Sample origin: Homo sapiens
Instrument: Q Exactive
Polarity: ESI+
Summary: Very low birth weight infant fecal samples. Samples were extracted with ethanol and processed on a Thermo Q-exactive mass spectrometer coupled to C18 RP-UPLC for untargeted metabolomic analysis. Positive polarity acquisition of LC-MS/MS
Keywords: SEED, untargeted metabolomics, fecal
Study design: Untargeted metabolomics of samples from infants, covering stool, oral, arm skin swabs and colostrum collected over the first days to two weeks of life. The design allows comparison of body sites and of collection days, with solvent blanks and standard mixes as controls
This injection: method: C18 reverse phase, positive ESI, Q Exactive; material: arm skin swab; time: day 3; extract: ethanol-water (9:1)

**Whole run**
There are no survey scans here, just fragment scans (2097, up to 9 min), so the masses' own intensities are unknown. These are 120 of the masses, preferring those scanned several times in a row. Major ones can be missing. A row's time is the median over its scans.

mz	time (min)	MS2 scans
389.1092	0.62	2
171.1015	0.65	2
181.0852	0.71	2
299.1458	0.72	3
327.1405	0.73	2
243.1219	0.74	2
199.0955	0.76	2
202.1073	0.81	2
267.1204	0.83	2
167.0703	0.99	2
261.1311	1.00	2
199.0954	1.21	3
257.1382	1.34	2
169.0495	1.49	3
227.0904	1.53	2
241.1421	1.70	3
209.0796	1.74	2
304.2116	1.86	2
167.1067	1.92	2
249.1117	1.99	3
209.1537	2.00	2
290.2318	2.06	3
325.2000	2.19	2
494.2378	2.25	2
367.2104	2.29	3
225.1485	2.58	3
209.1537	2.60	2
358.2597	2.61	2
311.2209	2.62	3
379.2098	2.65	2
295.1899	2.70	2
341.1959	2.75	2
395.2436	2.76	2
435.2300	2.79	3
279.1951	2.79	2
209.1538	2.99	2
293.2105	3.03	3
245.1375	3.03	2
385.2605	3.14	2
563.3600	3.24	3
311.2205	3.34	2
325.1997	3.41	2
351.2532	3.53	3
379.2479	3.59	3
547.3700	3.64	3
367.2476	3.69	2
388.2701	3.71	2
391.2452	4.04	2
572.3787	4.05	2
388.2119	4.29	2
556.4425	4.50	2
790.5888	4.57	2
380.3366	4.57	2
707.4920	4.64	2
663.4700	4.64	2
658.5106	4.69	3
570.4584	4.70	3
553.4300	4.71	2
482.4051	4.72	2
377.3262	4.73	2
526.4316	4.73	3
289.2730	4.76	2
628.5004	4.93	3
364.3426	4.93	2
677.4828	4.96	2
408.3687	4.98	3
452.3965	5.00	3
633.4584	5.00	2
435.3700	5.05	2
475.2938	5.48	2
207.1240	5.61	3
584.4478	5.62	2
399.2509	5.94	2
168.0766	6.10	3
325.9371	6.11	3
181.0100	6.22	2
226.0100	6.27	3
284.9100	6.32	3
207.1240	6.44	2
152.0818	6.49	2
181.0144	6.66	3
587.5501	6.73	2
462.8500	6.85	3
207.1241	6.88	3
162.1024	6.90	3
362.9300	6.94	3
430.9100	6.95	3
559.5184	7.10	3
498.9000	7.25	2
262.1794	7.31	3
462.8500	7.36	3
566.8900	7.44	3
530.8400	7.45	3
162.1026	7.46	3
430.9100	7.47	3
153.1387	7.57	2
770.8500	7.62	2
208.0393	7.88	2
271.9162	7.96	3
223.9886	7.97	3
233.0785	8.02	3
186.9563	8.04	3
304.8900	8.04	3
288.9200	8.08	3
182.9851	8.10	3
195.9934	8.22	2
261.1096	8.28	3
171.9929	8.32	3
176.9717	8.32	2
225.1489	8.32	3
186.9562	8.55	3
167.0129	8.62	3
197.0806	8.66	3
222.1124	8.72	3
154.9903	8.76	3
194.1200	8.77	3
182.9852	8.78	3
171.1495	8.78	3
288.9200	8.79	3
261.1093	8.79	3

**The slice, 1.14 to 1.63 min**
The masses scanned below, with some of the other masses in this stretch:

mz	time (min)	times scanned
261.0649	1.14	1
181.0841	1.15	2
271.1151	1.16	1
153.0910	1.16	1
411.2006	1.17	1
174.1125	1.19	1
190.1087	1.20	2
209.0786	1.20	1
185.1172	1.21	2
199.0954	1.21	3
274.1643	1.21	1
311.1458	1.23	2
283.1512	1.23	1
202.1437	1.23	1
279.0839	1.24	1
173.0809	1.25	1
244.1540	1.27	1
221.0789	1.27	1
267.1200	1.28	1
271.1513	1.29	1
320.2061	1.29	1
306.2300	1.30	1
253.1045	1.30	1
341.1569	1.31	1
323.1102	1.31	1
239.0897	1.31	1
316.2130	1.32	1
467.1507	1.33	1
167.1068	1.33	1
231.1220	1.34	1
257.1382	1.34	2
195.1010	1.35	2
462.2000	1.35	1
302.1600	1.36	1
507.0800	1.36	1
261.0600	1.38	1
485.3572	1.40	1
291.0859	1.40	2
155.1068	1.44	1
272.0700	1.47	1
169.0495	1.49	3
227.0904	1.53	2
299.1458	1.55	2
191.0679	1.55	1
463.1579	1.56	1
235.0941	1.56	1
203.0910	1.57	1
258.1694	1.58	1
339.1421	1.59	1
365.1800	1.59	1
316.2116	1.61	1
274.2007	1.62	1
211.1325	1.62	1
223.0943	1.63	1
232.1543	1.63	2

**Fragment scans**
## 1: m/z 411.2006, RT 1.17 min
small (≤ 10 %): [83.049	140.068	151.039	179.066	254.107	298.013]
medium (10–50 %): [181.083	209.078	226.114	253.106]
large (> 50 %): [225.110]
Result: Ion C19H32NaO8+, likely [M+Na]+ of C19H32O8; structure open. Confidence 0.92.
Annotated peaks:
m/z 181.083 C8H14NaO3+
m/z 209.078 C9H14NaO4+
m/z 225.110 C10H18NaO4+

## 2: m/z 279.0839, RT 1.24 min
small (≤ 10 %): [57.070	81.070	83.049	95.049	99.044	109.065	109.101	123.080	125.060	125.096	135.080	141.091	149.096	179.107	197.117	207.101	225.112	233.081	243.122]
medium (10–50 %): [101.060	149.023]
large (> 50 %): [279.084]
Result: Ion C12H16NaO6+, likely [M+Na]+ of C12H16O6; structure open. Confidence 0.91.
Annotated peaks:
m/z 57.070 C4H9+
m/z 81.070 C6H9+
m/z 83.049 C5H7O+
m/z 95.049 C6H7O+
m/z 99.044 C5H7O2+
m/z 101.060 C5H9O2+
m/z 109.065 C7H9O+
m/z 109.101 C8H13+
m/z 125.060 C7H9O2+
m/z 135.080 C9H11O+
m/z 141.091 C8H13O2+
m/z 149.023 C8H5O3+
m/z 149.096 C10H13O+
m/z 279.084 C12H16NaO6+ precursor

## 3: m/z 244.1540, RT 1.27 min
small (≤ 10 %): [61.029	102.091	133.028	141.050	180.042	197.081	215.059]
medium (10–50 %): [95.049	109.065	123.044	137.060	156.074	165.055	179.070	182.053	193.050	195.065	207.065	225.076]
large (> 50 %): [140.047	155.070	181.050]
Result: Ion C12H22NO4+, likely [M+NH4]+ of C12H18O4; structure open. Much of the strong signal is not assigned to this ion.

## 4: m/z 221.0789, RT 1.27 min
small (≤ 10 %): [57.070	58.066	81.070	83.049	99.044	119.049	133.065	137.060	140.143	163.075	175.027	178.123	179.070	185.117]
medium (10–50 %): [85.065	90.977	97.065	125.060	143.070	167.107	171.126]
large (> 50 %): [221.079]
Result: Ion C10H14NaO4+, likely [M+Na]+ of C10H14O4; structure open. A better scan would help confirm this. Confidence 0.70.
Annotated peaks:
m/z 57.070 C4H9+
m/z 81.070 C6H9+
m/z 83.049 C5H7O+
m/z 85.065 C5H9O+
m/z 97.065 C6H9O+
m/z 99.044 C5H7O2+
m/z 119.049 C8H7O+
m/z 125.060 C7H9O2+ (loss of C3H5NaO2)
m/z 133.065 C9H9O+
m/z 137.060 C8H9O2+ (loss of C2H5NaO2)
m/z 143.070 C7H11O3+ (loss of C3H3NaO)
m/z 163.075 C10H11O2+
m/z 179.070 C10H11O3+
m/z 221.079 C10H14NaO4+ precursor
Candidates for C10H14O4 [M+Na]+, with the chance of each:
Guaifenesin, COc1ccccc1OCC(O)CO (0.14)
something else (0.86)

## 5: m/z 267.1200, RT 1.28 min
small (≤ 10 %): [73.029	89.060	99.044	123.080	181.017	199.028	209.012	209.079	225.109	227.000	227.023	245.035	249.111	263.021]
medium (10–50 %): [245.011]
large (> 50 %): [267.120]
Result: Composition C12H20NaO5+; not identified further. A better scan would help confirm this.

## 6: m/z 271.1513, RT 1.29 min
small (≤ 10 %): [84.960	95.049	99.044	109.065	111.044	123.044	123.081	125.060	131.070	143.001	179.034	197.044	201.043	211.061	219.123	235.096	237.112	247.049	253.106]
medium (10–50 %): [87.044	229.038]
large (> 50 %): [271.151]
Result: Ion formula probably C12H24NaO5+.

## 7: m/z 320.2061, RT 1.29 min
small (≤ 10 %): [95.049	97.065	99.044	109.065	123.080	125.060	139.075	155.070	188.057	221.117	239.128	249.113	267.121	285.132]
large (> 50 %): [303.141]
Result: Ion formula probably C15H30NO6+. A better scan would help confirm this. Much of the strong signal is not assigned to this ion.

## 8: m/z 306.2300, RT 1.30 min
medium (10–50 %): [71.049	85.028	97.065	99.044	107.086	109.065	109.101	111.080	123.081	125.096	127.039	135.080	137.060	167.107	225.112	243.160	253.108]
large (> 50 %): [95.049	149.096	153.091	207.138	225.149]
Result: Ion formula probably C15H32NO5+. This ion alone may not settle the call. Confidence 0.68.
Annotated peaks:
m/z 71.049 C4H7O+
m/z 85.028 C4H5O2+
m/z 95.049 C6H7O+
m/z 97.065 C6H9O+
m/z 99.044 C5H7O2+
m/z 107.086 C8H11+
m/z 109.065 C7H9O+
m/z 109.101 C8H13+
m/z 111.080 C7H11O+
m/z 127.039 C6H7O3+
m/z 135.080 C9H11O+
m/z 137.060 C8H9O2+
m/z 149.096 C10H13O+
m/z 153.091 C9H13O2+
m/z 167.107 C10H15O2+
m/z 207.138 C13H19O2+
m/z 225.149 C13H21O3+
m/z 243.160 C13H23O4+

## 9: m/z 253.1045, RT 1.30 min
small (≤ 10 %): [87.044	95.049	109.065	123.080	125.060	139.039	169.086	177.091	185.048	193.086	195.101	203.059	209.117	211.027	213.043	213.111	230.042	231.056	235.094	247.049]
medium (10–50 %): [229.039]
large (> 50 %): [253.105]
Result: Ion C11H18NaO5+, likely [M+Na]+ of C11H18O5; structure open.

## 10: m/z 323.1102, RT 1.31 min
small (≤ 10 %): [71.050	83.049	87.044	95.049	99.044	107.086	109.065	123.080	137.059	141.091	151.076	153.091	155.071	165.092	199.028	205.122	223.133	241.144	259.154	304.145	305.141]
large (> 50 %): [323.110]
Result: Fragments with one fitting formula: 107.086 C8H11+, 87.044 C4H7O2+, 71.050 C4H7O+. No confident formula. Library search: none.

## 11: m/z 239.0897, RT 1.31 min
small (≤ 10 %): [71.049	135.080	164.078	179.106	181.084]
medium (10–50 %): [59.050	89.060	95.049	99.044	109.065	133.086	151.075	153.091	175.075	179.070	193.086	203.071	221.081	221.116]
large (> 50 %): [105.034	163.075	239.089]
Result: Candidate ion formulas, none certain: C12H15O5+, score 0.87. The first would be C12H14O5 as [M+H]+. If C12H15O5+: fragment formulas: 221.081 C12H13O4+, 203.071 C12H11O3+, 193.086 C11H13O3+, 179.070 C10H11O3+, 175.075 C11H11O2+, 163.075 C10H11O2+, 153.091 C9H13O2+, 151.075 C9H11O2+, 135.080 C9H11O+, 109.065 C7H9O+, 105.034 C7H5O+, 99.044 C5H7O2+, 95.049 C6H7O+, 89.060 C4H9O2+, 71.049 C4H7O+, 59.050 C3H7O+. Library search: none.

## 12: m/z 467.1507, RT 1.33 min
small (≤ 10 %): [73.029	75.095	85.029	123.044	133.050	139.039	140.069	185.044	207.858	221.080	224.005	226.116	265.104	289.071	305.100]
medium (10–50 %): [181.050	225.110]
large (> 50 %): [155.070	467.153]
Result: Ion formula probably C20H28NaO11+. A better scan would help confirm this. Confidence 0.72.
Annotated peaks:
m/z 73.029 C3H5O2+
m/z 85.029 C4H5O2+
m/z 123.044 C7H7O2+
m/z 133.050 C5H9O4+
m/z 139.039 C7H7O3+
m/z 155.070 C8H11O3+
m/z 181.050 C9H9O4+
m/z 185.044 C8H9O5+
m/z 221.080 C12H13O4+
m/z 225.110 C10H18NaO4+
m/z 265.104 C12H18NaO5+
m/z 305.100 C14H18NaO6+
m/z 467.153 C20H28NaO11+ precursor
Candidates for C20H28O11 [M+Na]+, with the chance of each:
C=CC1C(OC2OC(CO)C(O)C(O)C2O)OC=C(C(=O)OC)C1C=CCC(=O)OC (0.13)
something else (0.87)

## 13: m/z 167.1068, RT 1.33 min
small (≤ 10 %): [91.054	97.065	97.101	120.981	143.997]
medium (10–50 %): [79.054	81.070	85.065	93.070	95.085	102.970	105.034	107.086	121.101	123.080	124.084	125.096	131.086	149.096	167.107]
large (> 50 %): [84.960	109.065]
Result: Ion C10H15O2+, likely [M+H]+ of C10H14O2; structure open. Confidence 0.82.
Annotated peaks:
m/z 79.054 C6H7+ (loss of C4H8O2)
m/z 81.070 C6H9+ (loss of C4H6O2)
m/z 85.065 C5H9O+ (loss of C5H6O)
m/z 91.054 C7H7+ (loss of C3H8O2)
m/z 93.070 C7H9+ (loss of C3H6O2)
m/z 95.085 C7H11+ (loss of C3H4O2)
m/z 97.065 C6H9O+ (loss of C4H6O)
m/z 97.101 C7H13+ (loss of C3H2O2)
m/z 105.034 C7H5O+
m/z 107.086 C8H11+ (loss of C2H4O2)
m/z 109.065 C7H9O+ (loss of C3H6O)
m/z 131.086 C10H11+ (loss of 2 H2O)
m/z 149.096 C10H13O+ (loss of H2O)
m/z 167.107 C10H15O2+ precursor

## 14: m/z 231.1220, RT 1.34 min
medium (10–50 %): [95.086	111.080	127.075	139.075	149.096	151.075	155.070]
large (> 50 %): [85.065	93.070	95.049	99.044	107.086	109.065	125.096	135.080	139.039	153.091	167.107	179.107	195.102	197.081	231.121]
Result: Precursor loses 2 H2O to 195.102, CH2O2 + H2O to 167.107, C6H10O4 to 85.065. Candidate ion formulas, none certain: C11H19O5+, score 0.89. The first would be C11H18O5 as [M+H]+. If C11H19O5+: fragment formulas: 197.081 C10H13O4+, 195.102 C11H15O3+, 167.107 C10H15O2+, 155.070 C8H11O3+, 153.091 C9H13O2+, 151.075 C9H11O2+, 149.096 C10H13O+, 139.075 C8H11O2+, 135.080 C9H11O+, 127.075 C7H11O2+, 111.080 C7H11O+, 109.065 C7H9O+, 107.086 C8H11+, 99.044 C5H7O2+, 95.086 C7H11+, 95.049 C6H7O+, 93.070 C7H9+, 85.065 C5H9O+. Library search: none. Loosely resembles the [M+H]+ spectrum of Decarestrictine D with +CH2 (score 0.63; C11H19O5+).

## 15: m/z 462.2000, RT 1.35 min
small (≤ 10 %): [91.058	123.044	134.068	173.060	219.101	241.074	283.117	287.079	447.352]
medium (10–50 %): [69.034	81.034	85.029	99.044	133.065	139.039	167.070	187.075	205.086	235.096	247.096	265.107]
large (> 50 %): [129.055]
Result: Ion C20H32NO11+, likely [M+NH4]+ of C20H28O11; structure open. Confidence 0.81.
Annotated peaks:
m/z 69.034 C4H5O+
m/z 81.034 C5H5O+
m/z 85.029 C4H5O2+
m/z 99.044 C5H7O2+
m/z 123.044 C7H7O2+
m/z 129.055 C6H9O3+
m/z 133.065 C9H9O+
m/z 139.039 C7H7O3+
m/z 167.070 C9H11O3+
m/z 173.060 C11H9O2+
m/z 187.075 C12H11O2+
m/z 205.086 C12H13O3+
m/z 235.096 C13H15O4+
m/z 247.096 C14H15O4+
m/z 265.107 C14H17O5+
m/z 283.117 C14H19O6+

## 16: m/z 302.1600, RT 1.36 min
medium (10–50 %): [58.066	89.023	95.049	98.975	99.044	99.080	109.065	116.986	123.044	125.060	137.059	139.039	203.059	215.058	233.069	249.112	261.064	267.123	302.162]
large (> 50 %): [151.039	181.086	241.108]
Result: Ion formula probably C14H24NO6+. Confidence 0.84.
Annotated peaks:
m/z 58.066 C3H8N+
m/z 89.023 C3H5O3+
m/z 95.049 C6H7O+
m/z 99.044 C5H7O2+
m/z 99.080 C6H11O+
m/z 109.065 C7H9O+
m/z 123.044 C7H7O2+
m/z 125.060 C7H9O2+
m/z 137.059 C8H9O2+
m/z 139.039 C7H7O3+
m/z 151.039 C8H7O3+
m/z 181.086 C10H13O3+
m/z 241.108 C12H17O5+ (loss of C2H7NO)
m/z 249.112 C14H17O4+ (loss of 2 H2O + NH3)
m/z 267.123 C14H19O5+ (loss of H2O + NH3)
m/z 302.162 C14H24NO6+ precursor

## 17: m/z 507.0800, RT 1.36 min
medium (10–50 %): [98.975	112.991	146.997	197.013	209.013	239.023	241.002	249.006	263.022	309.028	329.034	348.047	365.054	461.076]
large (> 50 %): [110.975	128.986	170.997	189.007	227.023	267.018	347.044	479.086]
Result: Reads as metal adduct ion. Confidence 0.75.

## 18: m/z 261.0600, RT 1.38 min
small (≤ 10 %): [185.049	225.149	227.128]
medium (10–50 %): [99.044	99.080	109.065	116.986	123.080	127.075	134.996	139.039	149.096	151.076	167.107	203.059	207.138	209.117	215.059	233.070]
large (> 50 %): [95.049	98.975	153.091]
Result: Ion formula probably C8H14NaO8+. This spectrum alone may not be enough to confirm it. Much of the strong signal is not assigned to this ion.

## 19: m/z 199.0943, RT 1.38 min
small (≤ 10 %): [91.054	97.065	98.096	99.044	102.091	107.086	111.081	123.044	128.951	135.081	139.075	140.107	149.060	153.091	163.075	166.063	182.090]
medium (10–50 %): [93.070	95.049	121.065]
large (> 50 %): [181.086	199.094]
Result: Appears at about the same time as scan 4, and the two masses fit one molecule, C10H14O4, as [M+Na]+ there and [M+H]+ here. Without that clue: No confident formula. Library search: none.

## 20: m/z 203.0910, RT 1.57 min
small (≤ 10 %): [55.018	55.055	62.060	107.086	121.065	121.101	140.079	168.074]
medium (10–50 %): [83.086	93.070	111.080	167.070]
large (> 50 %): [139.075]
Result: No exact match. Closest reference: Azelaic acid, O=C(O)CCCCCCCC(=O)O ([M+H]+ 189.1121), shifted by +13.9793 (+O -H2). Ion C9H15O5+, neutral C9H14O5. Treat the relationship as a lead only.
Annotated peaks:
m/z 55.018 C3H3O+
m/z 55.055 C4H7+
m/z 83.086 C6H11+
m/z 93.070 C7H9+
m/z 107.086 C8H11+ (loss of CH4O5)
m/z 111.080 C7H11O+ (loss of C2H4O4)
m/z 121.065 C8H9O+
m/z 139.075 C8H11O2+ (loss of CH2O2 + H2O)
m/z 167.070 C9H11O3+ (loss of 2 H2O)

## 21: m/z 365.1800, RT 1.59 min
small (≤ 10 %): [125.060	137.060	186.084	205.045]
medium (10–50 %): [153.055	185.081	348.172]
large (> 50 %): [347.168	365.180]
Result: Ion formula probably C16H29O9+. This ion alone may not settle the call. Confidence 0.82.
Annotated peaks:
m/z 153.055 C8H9O3+
m/z 185.081 C9H13O4+
m/z 347.168 C16H27O8+ (loss of H2O)
m/z 365.180 C16H29O9+ precursor

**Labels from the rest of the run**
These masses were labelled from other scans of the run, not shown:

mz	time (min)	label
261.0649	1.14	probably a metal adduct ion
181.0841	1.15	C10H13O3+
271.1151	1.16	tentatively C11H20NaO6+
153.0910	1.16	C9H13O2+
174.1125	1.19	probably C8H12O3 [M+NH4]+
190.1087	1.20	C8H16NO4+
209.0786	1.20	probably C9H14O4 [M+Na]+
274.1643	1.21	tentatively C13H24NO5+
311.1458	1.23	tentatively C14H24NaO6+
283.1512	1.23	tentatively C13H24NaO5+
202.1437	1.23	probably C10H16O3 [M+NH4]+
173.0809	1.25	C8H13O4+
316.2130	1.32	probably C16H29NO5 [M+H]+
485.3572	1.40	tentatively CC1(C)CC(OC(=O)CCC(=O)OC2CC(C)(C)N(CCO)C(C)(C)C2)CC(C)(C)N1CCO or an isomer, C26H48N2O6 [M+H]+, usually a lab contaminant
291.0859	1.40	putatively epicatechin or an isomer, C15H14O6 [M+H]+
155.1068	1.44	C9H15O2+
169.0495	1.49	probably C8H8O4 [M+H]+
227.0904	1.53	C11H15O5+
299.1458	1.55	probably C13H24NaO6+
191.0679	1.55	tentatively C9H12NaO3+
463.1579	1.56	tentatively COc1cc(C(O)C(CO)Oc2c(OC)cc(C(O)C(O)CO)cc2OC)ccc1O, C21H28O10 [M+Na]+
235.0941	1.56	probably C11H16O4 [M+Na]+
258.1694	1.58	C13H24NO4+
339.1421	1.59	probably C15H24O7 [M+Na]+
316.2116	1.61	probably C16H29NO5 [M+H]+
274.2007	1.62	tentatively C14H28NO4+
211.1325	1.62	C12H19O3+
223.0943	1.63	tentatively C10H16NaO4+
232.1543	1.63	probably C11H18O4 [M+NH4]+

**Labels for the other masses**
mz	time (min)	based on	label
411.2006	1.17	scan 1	probably C19H32O8 [M+Na]+
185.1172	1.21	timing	probably [M+H]+ of the molecule that gives 202.1437 (C10H16O3)
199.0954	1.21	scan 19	unassigned
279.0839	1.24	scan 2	probably C12H16O6 [M+Na]+
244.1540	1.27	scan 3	probably C12H18O4 [M+NH4]+ (the spectrum may be mixed)
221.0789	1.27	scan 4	probably C10H14O4 [M+Na]+
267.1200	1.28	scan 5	probably C12H20NaO5+
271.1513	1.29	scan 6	tentatively C12H24NaO5+
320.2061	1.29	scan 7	tentatively C15H30NO6+ (the spectrum may be mixed)
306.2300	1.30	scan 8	tentatively C15H32NO5+
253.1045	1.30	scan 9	probably C11H18O5 [M+Na]+
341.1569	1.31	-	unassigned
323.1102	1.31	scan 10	unassigned
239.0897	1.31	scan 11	unassigned
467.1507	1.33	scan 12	tentatively C20H28NaO11+
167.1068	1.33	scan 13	probably C10H14O2 [M+H]+
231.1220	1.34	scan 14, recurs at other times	unassigned (perhaps background, or a peak's tail)
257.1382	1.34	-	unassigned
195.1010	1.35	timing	probably [M+H-2H2O]+ of the molecule that gives 253.1045 (C11H18O5)
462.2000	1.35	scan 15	probably C20H28O11 [M+NH4]+
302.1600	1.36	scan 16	tentatively C14H24NO6+
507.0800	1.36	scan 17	probably a metal adduct ion
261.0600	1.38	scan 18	tentatively C8H14NaO8+ (the spectrum may be mixed)
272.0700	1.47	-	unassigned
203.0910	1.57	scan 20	probably C9H14O5 [M+H]+
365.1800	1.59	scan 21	tentatively C16H29O9+

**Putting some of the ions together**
- At 1.23 min, 2 masses probably come from one molecule, C10H16O3: 202.1437 [M+NH4]+ and 185.1172 [M+H]+.
- At 1.30 min, 2 masses probably come from one molecule, C11H18O5: 253.1045 [M+Na]+ and 195.1010 [M+H-2H2O]+.